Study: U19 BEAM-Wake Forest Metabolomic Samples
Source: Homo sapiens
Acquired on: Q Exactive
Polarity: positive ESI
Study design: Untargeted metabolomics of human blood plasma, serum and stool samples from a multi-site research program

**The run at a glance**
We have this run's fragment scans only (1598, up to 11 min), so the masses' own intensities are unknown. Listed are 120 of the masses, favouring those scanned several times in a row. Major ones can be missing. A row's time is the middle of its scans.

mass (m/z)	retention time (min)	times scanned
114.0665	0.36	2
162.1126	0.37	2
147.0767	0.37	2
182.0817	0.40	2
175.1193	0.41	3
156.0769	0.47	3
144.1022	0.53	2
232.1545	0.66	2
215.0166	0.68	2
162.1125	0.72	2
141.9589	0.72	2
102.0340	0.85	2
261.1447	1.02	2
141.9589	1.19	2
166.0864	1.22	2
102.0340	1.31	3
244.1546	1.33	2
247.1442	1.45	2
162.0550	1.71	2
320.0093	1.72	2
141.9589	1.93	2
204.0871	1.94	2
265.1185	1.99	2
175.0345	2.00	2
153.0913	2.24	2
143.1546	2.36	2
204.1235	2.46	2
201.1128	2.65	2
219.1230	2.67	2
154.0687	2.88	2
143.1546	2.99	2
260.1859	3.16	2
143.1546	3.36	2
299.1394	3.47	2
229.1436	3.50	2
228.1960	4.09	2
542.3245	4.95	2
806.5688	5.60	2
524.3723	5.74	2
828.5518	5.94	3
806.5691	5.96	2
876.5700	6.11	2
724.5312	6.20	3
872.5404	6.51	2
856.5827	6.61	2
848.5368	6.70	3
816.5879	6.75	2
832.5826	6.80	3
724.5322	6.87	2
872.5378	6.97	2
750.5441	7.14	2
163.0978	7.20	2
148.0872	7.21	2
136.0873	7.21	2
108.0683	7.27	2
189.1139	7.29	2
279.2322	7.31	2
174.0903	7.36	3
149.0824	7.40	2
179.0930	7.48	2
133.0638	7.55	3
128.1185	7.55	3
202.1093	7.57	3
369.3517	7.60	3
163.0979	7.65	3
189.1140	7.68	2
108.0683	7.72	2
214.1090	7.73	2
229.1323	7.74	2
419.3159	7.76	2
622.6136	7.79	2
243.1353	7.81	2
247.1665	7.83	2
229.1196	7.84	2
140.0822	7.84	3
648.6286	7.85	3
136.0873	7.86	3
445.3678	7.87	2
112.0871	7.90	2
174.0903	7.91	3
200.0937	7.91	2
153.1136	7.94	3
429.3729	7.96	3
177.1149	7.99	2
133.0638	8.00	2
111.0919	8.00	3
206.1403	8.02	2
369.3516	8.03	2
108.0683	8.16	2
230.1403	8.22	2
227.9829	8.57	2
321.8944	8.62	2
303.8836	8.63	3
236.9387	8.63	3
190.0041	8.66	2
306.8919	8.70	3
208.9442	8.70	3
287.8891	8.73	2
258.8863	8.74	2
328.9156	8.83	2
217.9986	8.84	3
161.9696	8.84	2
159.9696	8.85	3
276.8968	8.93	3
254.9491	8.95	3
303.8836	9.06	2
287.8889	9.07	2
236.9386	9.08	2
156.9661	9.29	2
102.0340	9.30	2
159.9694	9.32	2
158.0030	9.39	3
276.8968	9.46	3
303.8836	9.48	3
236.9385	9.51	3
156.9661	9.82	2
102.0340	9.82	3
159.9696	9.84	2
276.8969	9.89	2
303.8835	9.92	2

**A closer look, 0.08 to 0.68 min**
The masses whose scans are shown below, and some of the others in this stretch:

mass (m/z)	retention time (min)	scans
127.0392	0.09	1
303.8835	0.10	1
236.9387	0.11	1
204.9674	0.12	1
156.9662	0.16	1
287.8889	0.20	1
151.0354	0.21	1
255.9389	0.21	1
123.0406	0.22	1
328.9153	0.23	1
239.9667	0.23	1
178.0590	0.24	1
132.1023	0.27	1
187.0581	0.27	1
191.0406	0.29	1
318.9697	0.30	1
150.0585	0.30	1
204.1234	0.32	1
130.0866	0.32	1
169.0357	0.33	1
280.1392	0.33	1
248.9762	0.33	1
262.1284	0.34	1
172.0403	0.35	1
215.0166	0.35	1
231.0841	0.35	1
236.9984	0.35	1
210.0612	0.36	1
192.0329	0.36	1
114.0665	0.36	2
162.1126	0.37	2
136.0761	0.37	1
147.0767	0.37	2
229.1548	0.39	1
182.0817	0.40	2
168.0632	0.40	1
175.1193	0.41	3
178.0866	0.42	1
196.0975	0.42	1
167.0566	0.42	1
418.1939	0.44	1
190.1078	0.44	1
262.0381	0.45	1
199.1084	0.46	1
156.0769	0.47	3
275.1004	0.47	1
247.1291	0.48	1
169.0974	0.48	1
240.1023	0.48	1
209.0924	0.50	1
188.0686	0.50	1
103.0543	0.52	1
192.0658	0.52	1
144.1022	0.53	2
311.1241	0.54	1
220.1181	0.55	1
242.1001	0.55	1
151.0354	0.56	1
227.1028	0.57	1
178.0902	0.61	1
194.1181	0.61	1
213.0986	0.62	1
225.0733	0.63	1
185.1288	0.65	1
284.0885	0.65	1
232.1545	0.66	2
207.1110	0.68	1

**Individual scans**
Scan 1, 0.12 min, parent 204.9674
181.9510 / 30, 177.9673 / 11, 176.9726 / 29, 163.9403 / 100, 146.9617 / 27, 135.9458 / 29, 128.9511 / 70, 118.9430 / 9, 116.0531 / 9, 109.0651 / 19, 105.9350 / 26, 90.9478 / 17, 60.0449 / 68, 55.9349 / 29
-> Likely inorganic or metal-containing ion. Estimated probability 0.80.

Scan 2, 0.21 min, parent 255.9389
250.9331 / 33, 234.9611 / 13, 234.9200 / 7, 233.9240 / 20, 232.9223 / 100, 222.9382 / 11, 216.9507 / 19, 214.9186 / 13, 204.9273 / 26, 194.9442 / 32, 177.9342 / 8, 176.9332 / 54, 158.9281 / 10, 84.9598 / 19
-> Likely inorganic or metal-containing ion. Estimated probability 0.80.

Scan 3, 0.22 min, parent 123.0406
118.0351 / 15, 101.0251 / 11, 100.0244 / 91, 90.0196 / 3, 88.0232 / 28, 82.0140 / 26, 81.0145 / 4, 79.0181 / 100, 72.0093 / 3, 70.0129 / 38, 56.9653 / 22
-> Likely magnesium adduct ion: MgC4H7N2O+. A better scan would help confirm this. Estimated probability 0.85.

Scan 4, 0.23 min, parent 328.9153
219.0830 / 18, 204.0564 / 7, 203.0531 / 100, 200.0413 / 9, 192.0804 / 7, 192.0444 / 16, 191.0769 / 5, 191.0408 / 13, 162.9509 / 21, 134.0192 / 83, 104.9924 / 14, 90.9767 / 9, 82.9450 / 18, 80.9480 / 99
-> Likely inorganic or metal-containing ion. A better scan would help confirm this. Estimated probability 0.78.

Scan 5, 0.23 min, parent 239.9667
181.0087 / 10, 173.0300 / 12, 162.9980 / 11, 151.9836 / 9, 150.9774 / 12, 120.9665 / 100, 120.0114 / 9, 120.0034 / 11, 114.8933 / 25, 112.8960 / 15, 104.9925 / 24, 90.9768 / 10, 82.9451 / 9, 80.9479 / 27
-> Likely inorganic or metal-containing ion. Estimated probability 0.80.

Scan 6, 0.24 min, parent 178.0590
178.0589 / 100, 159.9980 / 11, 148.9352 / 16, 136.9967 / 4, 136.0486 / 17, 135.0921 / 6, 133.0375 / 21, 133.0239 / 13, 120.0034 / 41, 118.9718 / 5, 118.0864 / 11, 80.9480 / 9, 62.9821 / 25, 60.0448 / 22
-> Best ion formula, uncertain: C6H9N3NaO2+. A better scan would help confirm this.

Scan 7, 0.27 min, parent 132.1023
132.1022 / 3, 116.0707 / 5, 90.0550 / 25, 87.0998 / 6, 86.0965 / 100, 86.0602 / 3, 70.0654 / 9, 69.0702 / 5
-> Tentatively Leucine, CC(C)CC(N)C(=O)O or a related isomer (C6H13NO2, [M+H]+). Estimated probability 0.55. Class: Carboxylic acids and derivatives.
Annotated peaks:
  69.0702: C5H9+ loss of CH5NO2
  70.0654: C4H8N+ loss of C2H6O2
  86.0965: C5H12N+ loss of CH2O2
  90.0550: C3H8NO2+ loss of C3H6
  116.0707: C5H10NO2+ loss of CH4
  132.1022: C6H14NO2+ (precursor)

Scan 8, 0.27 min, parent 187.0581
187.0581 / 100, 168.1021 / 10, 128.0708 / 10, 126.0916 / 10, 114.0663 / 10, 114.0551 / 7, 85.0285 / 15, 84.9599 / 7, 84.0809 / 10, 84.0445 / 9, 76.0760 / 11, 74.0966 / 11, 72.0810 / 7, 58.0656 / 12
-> Low-mass fragments fit 114.0663 C4H8N3O+, 114.0551 C5H8NO2+, 84.0445 C4H6NO+.

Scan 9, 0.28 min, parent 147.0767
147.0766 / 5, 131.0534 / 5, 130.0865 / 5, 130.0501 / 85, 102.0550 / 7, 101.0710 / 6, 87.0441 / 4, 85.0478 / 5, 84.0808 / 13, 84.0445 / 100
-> [M+H]+, C5H10N2O3, NC(=O)CCC(N)C(=O)O, Glutamine [level 2]. (Organic acids and derivatives / Carboxylic acids and derivatives).
Annotated peaks:
  84.0445: C4H6NO+ loss of CH5NO2
  101.0710: C4H9N2O+ loss of CH2O2
  102.0550: C4H8NO2+ loss of CH3NO
  130.0501: C5H8NO3+ loss of NH3
  147.0766: C5H11N2O3+ (precursor)

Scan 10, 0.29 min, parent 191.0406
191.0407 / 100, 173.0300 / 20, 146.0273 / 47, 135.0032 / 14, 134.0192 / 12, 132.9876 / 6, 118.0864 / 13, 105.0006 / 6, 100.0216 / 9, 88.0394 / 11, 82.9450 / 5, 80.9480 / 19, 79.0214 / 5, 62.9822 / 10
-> Appears at about the same time as scan 9, and the two masses fit one molecule, C5H10N2O3, as [M+H]+ there and [M+2Na-H]+ here. Going by this scan only: Losses from the precursor: H2O to 173.0300.

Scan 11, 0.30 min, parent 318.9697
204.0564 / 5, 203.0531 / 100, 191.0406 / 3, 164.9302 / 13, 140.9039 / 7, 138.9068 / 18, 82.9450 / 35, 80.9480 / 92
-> Likely inorganic or metal-containing ion. A better scan would help confirm this. Estimated probability 0.78.

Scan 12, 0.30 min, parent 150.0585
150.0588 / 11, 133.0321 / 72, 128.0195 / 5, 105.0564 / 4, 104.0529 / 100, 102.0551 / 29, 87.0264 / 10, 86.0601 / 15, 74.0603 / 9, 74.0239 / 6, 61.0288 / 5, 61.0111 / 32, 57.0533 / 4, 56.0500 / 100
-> Methionine, C5H11NO2S, [M+H]+, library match (level 2). SMILES CSCCC(N)C(=O)O. Belongs to Carboxylic acids and derivatives.
Annotated peaks:
  56.0500: C3H6N+ loss of C2H6O2S
  61.0111: C2H5S+ loss of C3H7NO2
  74.0239: C2H4NO2+ loss of C3H8S
  74.0603: C3H8NO+ loss of C2H4OS
  87.0264: C4H7S+ loss of CH5NO2
  102.0551: C4H8NO2+ loss of CH4S
  104.0529: C4H10NS+ loss of CH2O2
  133.0321: C5H9O2S+ loss of NH3
  150.0588: C5H12NO2S+ (precursor)

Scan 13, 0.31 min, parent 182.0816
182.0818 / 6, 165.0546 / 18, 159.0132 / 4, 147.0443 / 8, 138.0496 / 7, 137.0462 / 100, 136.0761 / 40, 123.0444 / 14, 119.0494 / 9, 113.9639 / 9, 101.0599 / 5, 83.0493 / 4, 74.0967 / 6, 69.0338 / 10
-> Ion formula C9H12NO3+; adduct and structure open.

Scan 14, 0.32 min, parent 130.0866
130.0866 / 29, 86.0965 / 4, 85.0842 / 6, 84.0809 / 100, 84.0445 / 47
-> [M+H]+ of C6H11NO2; best candidate, uncertain: Pipecolic acid, O=C(O)C1CCCCN1. Estimated probability 0.70. Class: Carboxylic acids and derivatives.
Structure candidates for C6H11NO2 [M+H]+, most likely first:
  Pipecolic acid, O=C(O)C1CCCCN1 70%
  not listed 30%
Annotated peaks:
  84.0445: C4H6NO+ loss of C2H6O
  84.0809: C5H10N+ loss of CH2O2
  86.0965: C5H12N+ loss of CO2
  130.0866: C6H12NO2+ (precursor)

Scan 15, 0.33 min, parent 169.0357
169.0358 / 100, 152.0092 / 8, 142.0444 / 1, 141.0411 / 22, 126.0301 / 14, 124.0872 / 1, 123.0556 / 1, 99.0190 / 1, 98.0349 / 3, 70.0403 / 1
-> Uric acid, C5H4N4O3, [M+H]+, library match (level 2). SMILES O=c1[nH]c(=O)c2[nH]c(=O)[nH]c2[nH]1. (Organoheterocyclic compounds > Imidazopyrimidines).
Annotated peaks:
  98.0349: C3H4N3O+ loss of C2HNO2
  99.0190: C3H3N2O2+ loss of C2H2N2O
  126.0301: C4H4N3O2+ loss of HNCO
  141.0411: C4H5N4O2+ loss of CO
  169.0358: C5H5N4O3+ (precursor)

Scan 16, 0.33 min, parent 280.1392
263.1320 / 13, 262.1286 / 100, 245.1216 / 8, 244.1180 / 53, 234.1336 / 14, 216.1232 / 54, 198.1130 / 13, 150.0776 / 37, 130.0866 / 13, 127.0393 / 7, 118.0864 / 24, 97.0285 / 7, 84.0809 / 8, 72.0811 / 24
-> C11H22NO7+; most likely C11H21NO7 as [M+H]+. No structure assigned. Estimated probability 0.94. Class: Carboxylic acids and derivatives.
Structure candidates for C11H21NO7 [M+H]+, most likely first:
  N-(1-Deoxy-1-fructosyl)valine, CC(C)C(NCC1(O)OC(CO)C(O)C1O)C(=O)O 12%
  N-(1-deoxy-fructopyranos-1-yl)-valine betaine, CC(C)C(NCC1(O)OCC(O)C(O)C1O)C(=O)O 10%
  CC(C)C(NCC(=O)C(O)C(O)C(O)CO)C(=O)O 7%
  not listed 71%
Annotated peaks:
  72.0811: C4H10N+
  84.0809: C5H10N+ loss of C6H12O7
  97.0285: C5H5O2+
  118.0864: C5H12NO2+ loss of C6H10O5
  127.0393: C6H7O3+
  130.0866: C6H12NO2+ loss of C5H10O5
  198.1130: C10H16NO3+
  216.1232: C10H18NO4+ loss of CH2O2 + H2O
  234.1336: C10H20NO5+ loss of CH2O2
  244.1180: C11H18NO5+ loss of 2 H2O
  262.1286: C11H20NO6+ loss of H2O

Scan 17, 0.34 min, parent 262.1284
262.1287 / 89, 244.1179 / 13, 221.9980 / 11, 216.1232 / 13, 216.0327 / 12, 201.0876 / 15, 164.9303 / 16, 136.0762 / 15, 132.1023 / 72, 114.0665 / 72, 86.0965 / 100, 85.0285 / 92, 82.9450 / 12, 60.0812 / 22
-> Level 3: CAR 4:1;O2 | C11H19NO6 | [M+H]+.
Annotated peaks:
  60.0812: C3H10N+
  85.0285: C4H5O2+ loss of C7H15NO4
  86.0965: C5H12N+ loss of C6H8O6
  132.1023: C6H14NO2+ loss of C5H6O4
  136.0762: C8H10NO+
  216.1232: C10H18NO4+ loss of CH2O2
  244.1179: C11H18NO5+ loss of H2O
  262.1287: C11H20NO6+ (precursor)

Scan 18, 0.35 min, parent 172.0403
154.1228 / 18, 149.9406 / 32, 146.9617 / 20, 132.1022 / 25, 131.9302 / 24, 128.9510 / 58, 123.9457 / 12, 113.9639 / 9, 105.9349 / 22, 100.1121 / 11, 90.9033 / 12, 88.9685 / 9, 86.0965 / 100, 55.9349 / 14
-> Comes out with scan 12, and the two masses fit one molecule, C5H11NO2S, as [M+H]+ there and [M+Na]+ here. That would make the ion C5H11NNaO2S+.

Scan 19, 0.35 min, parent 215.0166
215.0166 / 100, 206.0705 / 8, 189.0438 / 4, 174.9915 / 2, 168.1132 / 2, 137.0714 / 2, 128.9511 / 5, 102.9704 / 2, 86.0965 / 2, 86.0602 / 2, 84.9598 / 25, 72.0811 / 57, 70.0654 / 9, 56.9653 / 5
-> No confident match or formula.

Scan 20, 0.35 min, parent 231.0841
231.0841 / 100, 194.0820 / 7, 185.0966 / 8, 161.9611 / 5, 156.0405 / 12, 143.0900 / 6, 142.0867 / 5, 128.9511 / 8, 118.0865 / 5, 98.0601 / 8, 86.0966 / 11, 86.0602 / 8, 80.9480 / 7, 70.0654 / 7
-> Low-mass fragments fit 98.0601 C5H8NO+, 86.0602 C4H8NO+, 70.0654 C4H8N+.

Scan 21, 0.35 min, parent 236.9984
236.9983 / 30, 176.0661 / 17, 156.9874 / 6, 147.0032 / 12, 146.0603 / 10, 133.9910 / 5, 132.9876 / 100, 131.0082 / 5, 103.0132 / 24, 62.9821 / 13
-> Likely inorganic or metal-containing ion. A better scan would help confirm this. Estimated probability 0.78.

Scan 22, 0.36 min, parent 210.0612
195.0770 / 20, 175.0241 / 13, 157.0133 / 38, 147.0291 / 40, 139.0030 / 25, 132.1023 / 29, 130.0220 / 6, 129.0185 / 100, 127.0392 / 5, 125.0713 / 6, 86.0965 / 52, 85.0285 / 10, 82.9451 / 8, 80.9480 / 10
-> Ion formula C6H12NO7+; adduct and structure open. Estimated probability 1.00. Class: Carboxylic acids and derivatives.
Annotated peaks:
  85.0285: C4H5O2+ loss of C2H7NO5
  129.0185: C5H5O4+
  147.0291: C5H7O5+ loss of CH5NO2
  157.0133: C6H5O5+ loss of 2 H2O + NH3
  175.0241: C6H7O6+ loss of H2O + NH3

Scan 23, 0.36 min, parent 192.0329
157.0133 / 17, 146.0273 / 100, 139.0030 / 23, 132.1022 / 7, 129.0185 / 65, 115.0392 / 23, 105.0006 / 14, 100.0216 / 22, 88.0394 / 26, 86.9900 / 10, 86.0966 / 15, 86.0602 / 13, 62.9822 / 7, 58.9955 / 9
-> C6H10NO4S+; most likely C6H9NO4S as [M+H]+. No structure assigned. Estimated probability 0.85. Class: Carboxylic acids and derivatives.
Structure candidates for C6H9NO4S [M+H]+, most likely first:
  2-methyl-1,3-thiazolidine-2,4-dicarboxylic acid, CC1(C(=O)O)NC(C(=O)O)CS1 45%
  2-(carboxymethyl)-1,3-thiazolidine-4-carboxylic acid, O=C(O)CC1NC(C(=O)O)CS1 16%
  thiomorpholine-3,5-dicarboxylic acid, O=C(O)C1CSCC(C(=O)O)N1 7%
  not listed 32%
Annotated peaks:
  58.9955: C2H3S+ loss of C4H7NO4
  86.0602: C4H8NO+ loss of C2H2O3S
  86.9900: C3H3OS+ loss of C3H7NO3
  88.0394: C3H6NO2+ loss of C3H4O2S
  100.0216: C4H6NS+ loss of C2H4O4
  105.0006: C3H5O2S+ loss of C3H5NO2
  115.0392: C5H7O3+ loss of CH3NOS
  129.0185: C5H5O4+ loss of CH5NS
  146.0273: C5H8NO2S+ loss of CH2O2

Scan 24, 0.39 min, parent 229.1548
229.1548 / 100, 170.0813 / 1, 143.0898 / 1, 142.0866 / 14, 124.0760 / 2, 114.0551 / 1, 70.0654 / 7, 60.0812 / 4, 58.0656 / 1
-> [M]+ of C11H21N2O3, probably Tmap, CC(C(=O)N1CCCC1C(=O)[O-])[N+](C)(C)C. Estimated probability 0.71. Class: Carboxylic acids and derivatives.
Structure candidates for C11H20N2O3 [M]+, most likely first:
  Tmap, CC(C(=O)N1CCCC1C(=O)[O-])[N+](C)(C)C 71%
  not listed 29%
Annotated peaks:
  58.0656: C3H8N+ loss of C8H13NO3
  60.0812: C3H10N+ protonated trimethylamine
  70.0654: C4H8N+ pyrrolinium (proline/pyrrolidine immonium)
  114.0551: C5H8NO2+ loss of C6H13NO
  124.0760: C7H10NO+ loss of C4H11NO2
  142.0866: C7H12NO2+ loss of C4H9NO
  170.0813: C8H12NO3+ loss of C3H9N
  229.1548: C11H21N2O3+ (precursor)

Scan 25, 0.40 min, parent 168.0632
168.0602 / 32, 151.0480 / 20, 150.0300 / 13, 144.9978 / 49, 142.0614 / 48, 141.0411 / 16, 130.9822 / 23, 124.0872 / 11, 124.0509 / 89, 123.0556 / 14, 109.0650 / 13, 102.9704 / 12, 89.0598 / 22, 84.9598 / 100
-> Ion formula C6H11NNaO3+; adduct and structure open. Another ion of the same compound would help confirm this.

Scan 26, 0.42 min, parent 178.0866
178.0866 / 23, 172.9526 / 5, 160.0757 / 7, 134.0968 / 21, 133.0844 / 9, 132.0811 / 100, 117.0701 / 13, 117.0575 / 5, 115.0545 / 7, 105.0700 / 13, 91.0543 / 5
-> Ion formula C10H12NO2+; adduct and structure open. Estimated probability 1.00.
Annotated peaks:
  91.0543: C7H7+ loss of C3H5NO2
  105.0700: C8H9+ loss of C2H3NO2
  115.0545: C9H7+ loss of CH5NO2
  117.0701: C9H9+ loss of CH3NO2
  132.0811: C9H10N+ loss of CH2O2
  134.0968: C9H12N+ loss of CO2
  160.0757: C10H10NO+ loss of H2O
  178.0866: C10H12NO2+ (precursor)

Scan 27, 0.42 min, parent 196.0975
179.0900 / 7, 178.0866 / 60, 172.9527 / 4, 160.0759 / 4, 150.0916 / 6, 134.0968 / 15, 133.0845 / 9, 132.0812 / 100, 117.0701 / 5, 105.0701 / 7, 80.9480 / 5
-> C10H14NO3+; most likely C10H13NO3 as [M+H]+. No structure assigned. Estimated probability 0.99. Class: Carboxylic acids and derivatives.
Annotated peaks:
  105.0701: C8H9+ loss of C2H5NO3
  117.0701: C9H9+ loss of CH5NO3
  132.0812: C9H10N+ loss of CH2O2 + H2O
  134.0968: C9H12N+ loss of CH2O3
  150.0916: C9H12NO+ loss of CH2O2
  178.0866: C10H12NO2+ loss of H2O

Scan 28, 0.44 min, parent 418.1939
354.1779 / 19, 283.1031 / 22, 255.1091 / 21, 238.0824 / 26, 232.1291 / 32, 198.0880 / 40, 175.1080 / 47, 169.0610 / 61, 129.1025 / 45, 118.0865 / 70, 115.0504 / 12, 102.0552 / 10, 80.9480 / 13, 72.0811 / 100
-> C16H28N5O8+; most likely C16H27N5O8 as [M+H]+. No structure assigned. Estimated probability 0.98. Class: Polypeptides.
Structure candidates for C16H27N5O8 [M+H]+, most likely first:
  CC(C)C(NC(=O)CNC(=O)CNC(=O)CNC(=O)C(N)CCC(=O)O)C(=O)O (in silico) 21%
  not listed 79%
Annotated peaks:
  72.0811: C4H10N+
  102.0552: C4H8NO2+
  115.0504: C4H7N2O2+
  118.0865: C5H12NO2+
  129.1025: C6H13N2O+
  169.0610: C7H9N2O3+
  175.1080: C7H15N2O3+
  198.0880: C8H12N3O3+
  232.1291: C9H18N3O4+ loss of C7H10N2O4
  238.0824: C10H12N3O4+ loss of C6H16N2O4
  255.1091: C10H15N4O4+ loss of C6H13NO4
  354.1779: C15H24N5O5+ loss of CH2O2 + H2O

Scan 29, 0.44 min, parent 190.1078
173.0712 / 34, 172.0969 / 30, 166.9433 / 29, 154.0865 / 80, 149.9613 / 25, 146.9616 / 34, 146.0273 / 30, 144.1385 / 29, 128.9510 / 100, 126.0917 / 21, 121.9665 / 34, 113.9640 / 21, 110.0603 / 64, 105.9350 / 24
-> Ion formula C8H16NO4+; adduct and structure open. A better scan would help confirm this. Much of the strong signal is not assigned to this ion.

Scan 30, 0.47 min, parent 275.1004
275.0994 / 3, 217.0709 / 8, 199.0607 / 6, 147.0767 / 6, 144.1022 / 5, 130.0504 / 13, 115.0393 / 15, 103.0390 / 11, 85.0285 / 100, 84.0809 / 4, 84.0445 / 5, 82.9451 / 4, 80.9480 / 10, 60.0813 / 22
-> C12H16N2NaO4+; most likely C12H16N2O4 as [M+Na]+. No structure assigned. Estimated probability 0.94. Class: Carboxylic acids and derivatives.
Structure candidates for C12H16N2O4 [M+Na]+, most likely first:
  H-Phe-Ser-OH, NC(Cc1ccccc1)C(=O)NC(CO)C(=O)O 5%
  Ser-phe, NC(CO)C(=O)NC(Cc1ccccc1)C(=O)O 5%
  not listed 90%
Annotated peaks:
  60.0813: C3H10N+
  84.0445: C4H6NO+ loss of C8H10NNaO3
  85.0285: C4H5O2+ loss of C8H11N2NaO2
  103.0390: C4H7O3+ loss of C8H9N2NaO
  115.0393: C5H7O3+ loss of C7H9N2NaO
  130.0504: C5H8NO3+ loss of C7H8NNaO
  144.1022: C7H14NO2+ loss of C5H2NNaO2
  147.0767: C5H11N2O3+ loss of C7H5NaO
  275.0994: C12H16N2NaO4+ (precursor)

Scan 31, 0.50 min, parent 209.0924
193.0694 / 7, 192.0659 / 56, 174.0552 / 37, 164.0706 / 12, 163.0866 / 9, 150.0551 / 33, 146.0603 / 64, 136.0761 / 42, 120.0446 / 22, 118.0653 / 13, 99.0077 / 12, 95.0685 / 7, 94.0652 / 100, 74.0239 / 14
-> Putatively Kynurenine (C10H12N2O3, [M+H]+): Nc1ccccc1C(=O)CC(N)C(=O)O. (Organooxygen compounds).
Annotated peaks:
  74.0239: C2H4NO2+ loss of C8H9NO
  94.0652: C6H8N+ (piece *c1ccccc1N)
  99.0077: C4H3O3+ loss of C6H10N2
  118.0653: C8H8N+ loss of C2H5NO3
  120.0446: C7H6NO+ (piece *C(=O)c1ccccc1N)
  136.0761: C8H10NO+ (piece *CC(=O)c1ccccc1N)
  146.0603: C9H8NO+ loss of CH5NO2
  150.0551: C8H8NO2+ loss of C2H5NO
  163.0866: C9H11N2O+ loss of CH2O2
  164.0706: C9H10NO2+ loss of CH3NO
  174.0552: C10H8NO2+ loss of H2O + NH3
  192.0659: C10H10NO3+ loss of NH3

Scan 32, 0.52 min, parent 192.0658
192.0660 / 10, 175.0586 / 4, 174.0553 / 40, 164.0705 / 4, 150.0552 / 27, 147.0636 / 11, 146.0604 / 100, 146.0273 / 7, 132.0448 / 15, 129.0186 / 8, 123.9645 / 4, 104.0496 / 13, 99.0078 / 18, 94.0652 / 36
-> Comes out with scan 31, and the two masses fit one molecule, C10H12N2O3, as [M+H]+ there and [M+H-NH3]+ here. The ion is then C10H10NO3+.
Annotated peaks:
  94.0652: C6H8N+ loss of C4H2O3
  99.0078: C4H3O3+ loss of C6H7N
  104.0496: C7H6N+ loss of C3H4O3
  132.0448: C8H6NO+ loss of C2H4O2
  146.0604: C9H8NO+ loss of CH2O2
  150.0552: C8H8NO2+ loss of C2H2O
  164.0705: C9H10NO2+ loss of CO
  174.0553: C10H8NO2+ loss of H2O
  192.0660: C10H10NO3+ (precursor)

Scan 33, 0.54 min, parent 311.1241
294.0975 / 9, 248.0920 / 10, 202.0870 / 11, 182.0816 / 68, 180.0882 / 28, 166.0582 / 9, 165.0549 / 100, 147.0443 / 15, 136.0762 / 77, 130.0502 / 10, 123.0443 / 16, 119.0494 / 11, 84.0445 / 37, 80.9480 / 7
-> Level 2: Glutamyltyrosine | C14H18N2O6 | [M+H]+ | NC(CCC(O)=NC(Cc1ccc(O)cc1)C(=O)O)C(=O)O Regioisomers cannot be ruled out by MS2. Compound class: Carboxylic acids and derivatives.
Annotated peaks:
  84.0445: C4H6NO+
  119.0494: C8H7O+ loss of C6H12N2O5
  123.0443: C7H7O2+ loss of C7H12N2O4
  130.0502: C5H8NO3+ loss of C9H11NO3
  136.0762: C8H10NO+ tyrosine immonium
  147.0443: C9H7O2+ loss of C5H12N2O4
  165.0549: C9H9O3+ (piece *C(Cc1ccc(O)cc1)C(=O)O)
  182.0816: C9H12NO3+ loss of C5H7NO3
  202.0870: C12H12NO2+ loss of C2H7NO4
  248.0920: C13H14NO4+ loss of CH5NO2
  294.0975: C14H16NO6+ loss of NH3

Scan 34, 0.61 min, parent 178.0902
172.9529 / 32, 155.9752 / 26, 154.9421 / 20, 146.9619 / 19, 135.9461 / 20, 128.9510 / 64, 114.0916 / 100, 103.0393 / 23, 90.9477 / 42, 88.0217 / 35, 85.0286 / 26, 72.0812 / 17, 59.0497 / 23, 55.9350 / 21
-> Low-mass fragments fit 114.0916 C6H12NO+, 72.0812 C4H10N+, 59.0497 C3H7O+.

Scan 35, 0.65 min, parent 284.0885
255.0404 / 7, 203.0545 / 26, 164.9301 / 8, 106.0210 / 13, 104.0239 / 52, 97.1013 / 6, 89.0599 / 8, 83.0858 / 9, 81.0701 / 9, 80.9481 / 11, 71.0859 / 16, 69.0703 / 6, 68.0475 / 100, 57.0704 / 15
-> Losses from the precursor: C6H12O6 to 104.0239. Low-mass fragments fit 97.1013 C7H13+, 89.0599 C4H9O2+, 83.0858 C6H11+, 81.0701 C6H9+, 71.0859 C5H11+, 69.0703 C5H9+, 57.0704 C4H9+.

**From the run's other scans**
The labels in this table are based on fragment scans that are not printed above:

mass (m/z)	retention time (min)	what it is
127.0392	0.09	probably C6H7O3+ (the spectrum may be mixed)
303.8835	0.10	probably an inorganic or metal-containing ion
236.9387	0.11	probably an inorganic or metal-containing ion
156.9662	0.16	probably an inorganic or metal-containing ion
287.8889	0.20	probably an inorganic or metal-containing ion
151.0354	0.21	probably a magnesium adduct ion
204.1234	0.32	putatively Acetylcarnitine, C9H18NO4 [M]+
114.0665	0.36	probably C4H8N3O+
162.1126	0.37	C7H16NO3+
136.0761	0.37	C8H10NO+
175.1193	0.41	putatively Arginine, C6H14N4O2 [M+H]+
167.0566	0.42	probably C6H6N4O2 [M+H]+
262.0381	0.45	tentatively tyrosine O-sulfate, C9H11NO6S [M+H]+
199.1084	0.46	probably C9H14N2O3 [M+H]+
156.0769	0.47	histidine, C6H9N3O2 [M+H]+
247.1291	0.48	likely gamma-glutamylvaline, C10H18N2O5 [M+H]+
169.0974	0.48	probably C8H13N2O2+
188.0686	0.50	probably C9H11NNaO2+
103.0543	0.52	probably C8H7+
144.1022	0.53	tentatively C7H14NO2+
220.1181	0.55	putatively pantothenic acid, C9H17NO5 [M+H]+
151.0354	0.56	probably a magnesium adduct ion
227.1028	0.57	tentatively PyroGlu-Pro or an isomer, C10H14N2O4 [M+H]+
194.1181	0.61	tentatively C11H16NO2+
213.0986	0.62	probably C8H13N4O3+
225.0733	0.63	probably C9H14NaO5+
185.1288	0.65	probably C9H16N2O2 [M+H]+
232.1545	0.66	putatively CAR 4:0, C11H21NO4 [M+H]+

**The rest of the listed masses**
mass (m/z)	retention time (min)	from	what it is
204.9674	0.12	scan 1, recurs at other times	probably an inorganic or metal-containing ion (perhaps background, or a peak's tail)
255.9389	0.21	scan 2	probably an inorganic or metal-containing ion
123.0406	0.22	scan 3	probably a magnesium adduct ion
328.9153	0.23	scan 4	probably an inorganic or metal-containing ion
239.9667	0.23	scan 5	probably an inorganic or metal-containing ion
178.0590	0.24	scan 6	tentatively C6H9N3NaO2+
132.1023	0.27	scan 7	tentatively Leucine or an isomer, C6H13NO2 [M+H]+
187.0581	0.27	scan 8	unassigned
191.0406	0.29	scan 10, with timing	probably [M+2Na-H]+ of the molecule that gives 147.0767 (putatively Glutamine)
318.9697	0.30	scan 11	probably an inorganic or metal-containing ion
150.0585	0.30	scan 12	putatively Methionine, C5H11NO2S [M+H]+
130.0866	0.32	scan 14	tentatively Pipecolic acid, C6H11NO2 [M+H]+
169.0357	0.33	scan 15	putatively Uric acid, C5H4N4O3 [M+H]+
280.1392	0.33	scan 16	probably C11H21NO7 [M+H]+
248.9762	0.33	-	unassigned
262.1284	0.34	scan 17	CAR 4:1;O2, C11H19NO6 [M+H]+
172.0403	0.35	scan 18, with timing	probably [M+Na]+ of the molecule that gives 150.0585 (putatively Methionine)
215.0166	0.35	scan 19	unassigned
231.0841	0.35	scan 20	unassigned
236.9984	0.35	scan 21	probably an inorganic or metal-containing ion
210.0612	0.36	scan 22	C6H12NO7+
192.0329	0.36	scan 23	probably C6H9NO4S [M+H]+
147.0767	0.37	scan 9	putatively Glutamine, C5H10N2O3 [M+H]+
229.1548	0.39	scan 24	likely Tmap, C11H21N2O3 [M]+
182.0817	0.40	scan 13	probably C9H12NO3+
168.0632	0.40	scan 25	probably C6H11NNaO3+
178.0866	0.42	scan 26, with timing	probably [M+H-H2O]+ of the molecule that gives 196.0975 (C10H13NO3)
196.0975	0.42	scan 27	probably C10H13NO3 [M+H]+
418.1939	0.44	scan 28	probably C16H27N5O8 [M+H]+
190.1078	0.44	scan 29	probably C8H16NO4+ (the spectrum may be mixed)
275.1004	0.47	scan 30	probably C12H16N2O4 [M+Na]+
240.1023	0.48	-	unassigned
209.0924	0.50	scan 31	putatively Kynurenine, C10H12N2O3 [M+H]+
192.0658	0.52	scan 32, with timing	probably [M+H-NH3]+ of the molecule that gives 209.0924 (putatively Kynurenine)
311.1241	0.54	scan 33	putatively Glutamyltyrosine, C14H18N2O6 [M+H]+
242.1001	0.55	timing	probably [M+Na]+ of the molecule that gives 220.1181 (putatively pantothenic acid)
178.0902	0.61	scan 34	unassigned
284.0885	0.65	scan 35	unassigned
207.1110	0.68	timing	probably [M+Na]+ of the molecule that gives 185.1288 (C9H16N2O2)

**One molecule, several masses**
- At 0.30 min, 2 masses probably come from one molecule, putatively Methionine (C5H11NO2S): 150.0585 [M+H]+ and 172.0403 [M+Na]+.
- At 0.37 min, 2 masses probably come from one molecule, putatively Glutamine (C5H10N2O3): 147.0767 [M+H]+ and 191.0406 [M+2Na-H]+.
- At 0.42 min, 2 masses probably come from one molecule, C10H13NO3: 196.0975 [M+H]+ and 178.0866 [M+H-H2O]+.
- At 0.50 min, 2 masses probably come from one molecule, putatively Kynurenine (C10H12N2O3): 209.0924 [M+H]+ and 192.0658 [M+H-NH3]+.
- At 0.55 min, 2 masses probably come from one molecule, putatively pantothenic acid (C9H17NO5): 220.1181 [M+H]+ and 242.1001 [M+Na]+.
- At 0.65 min, 2 masses probably come from one molecule, C9H16N2O2: 185.1288 [M+H]+ and 207.1110 [M+Na]+.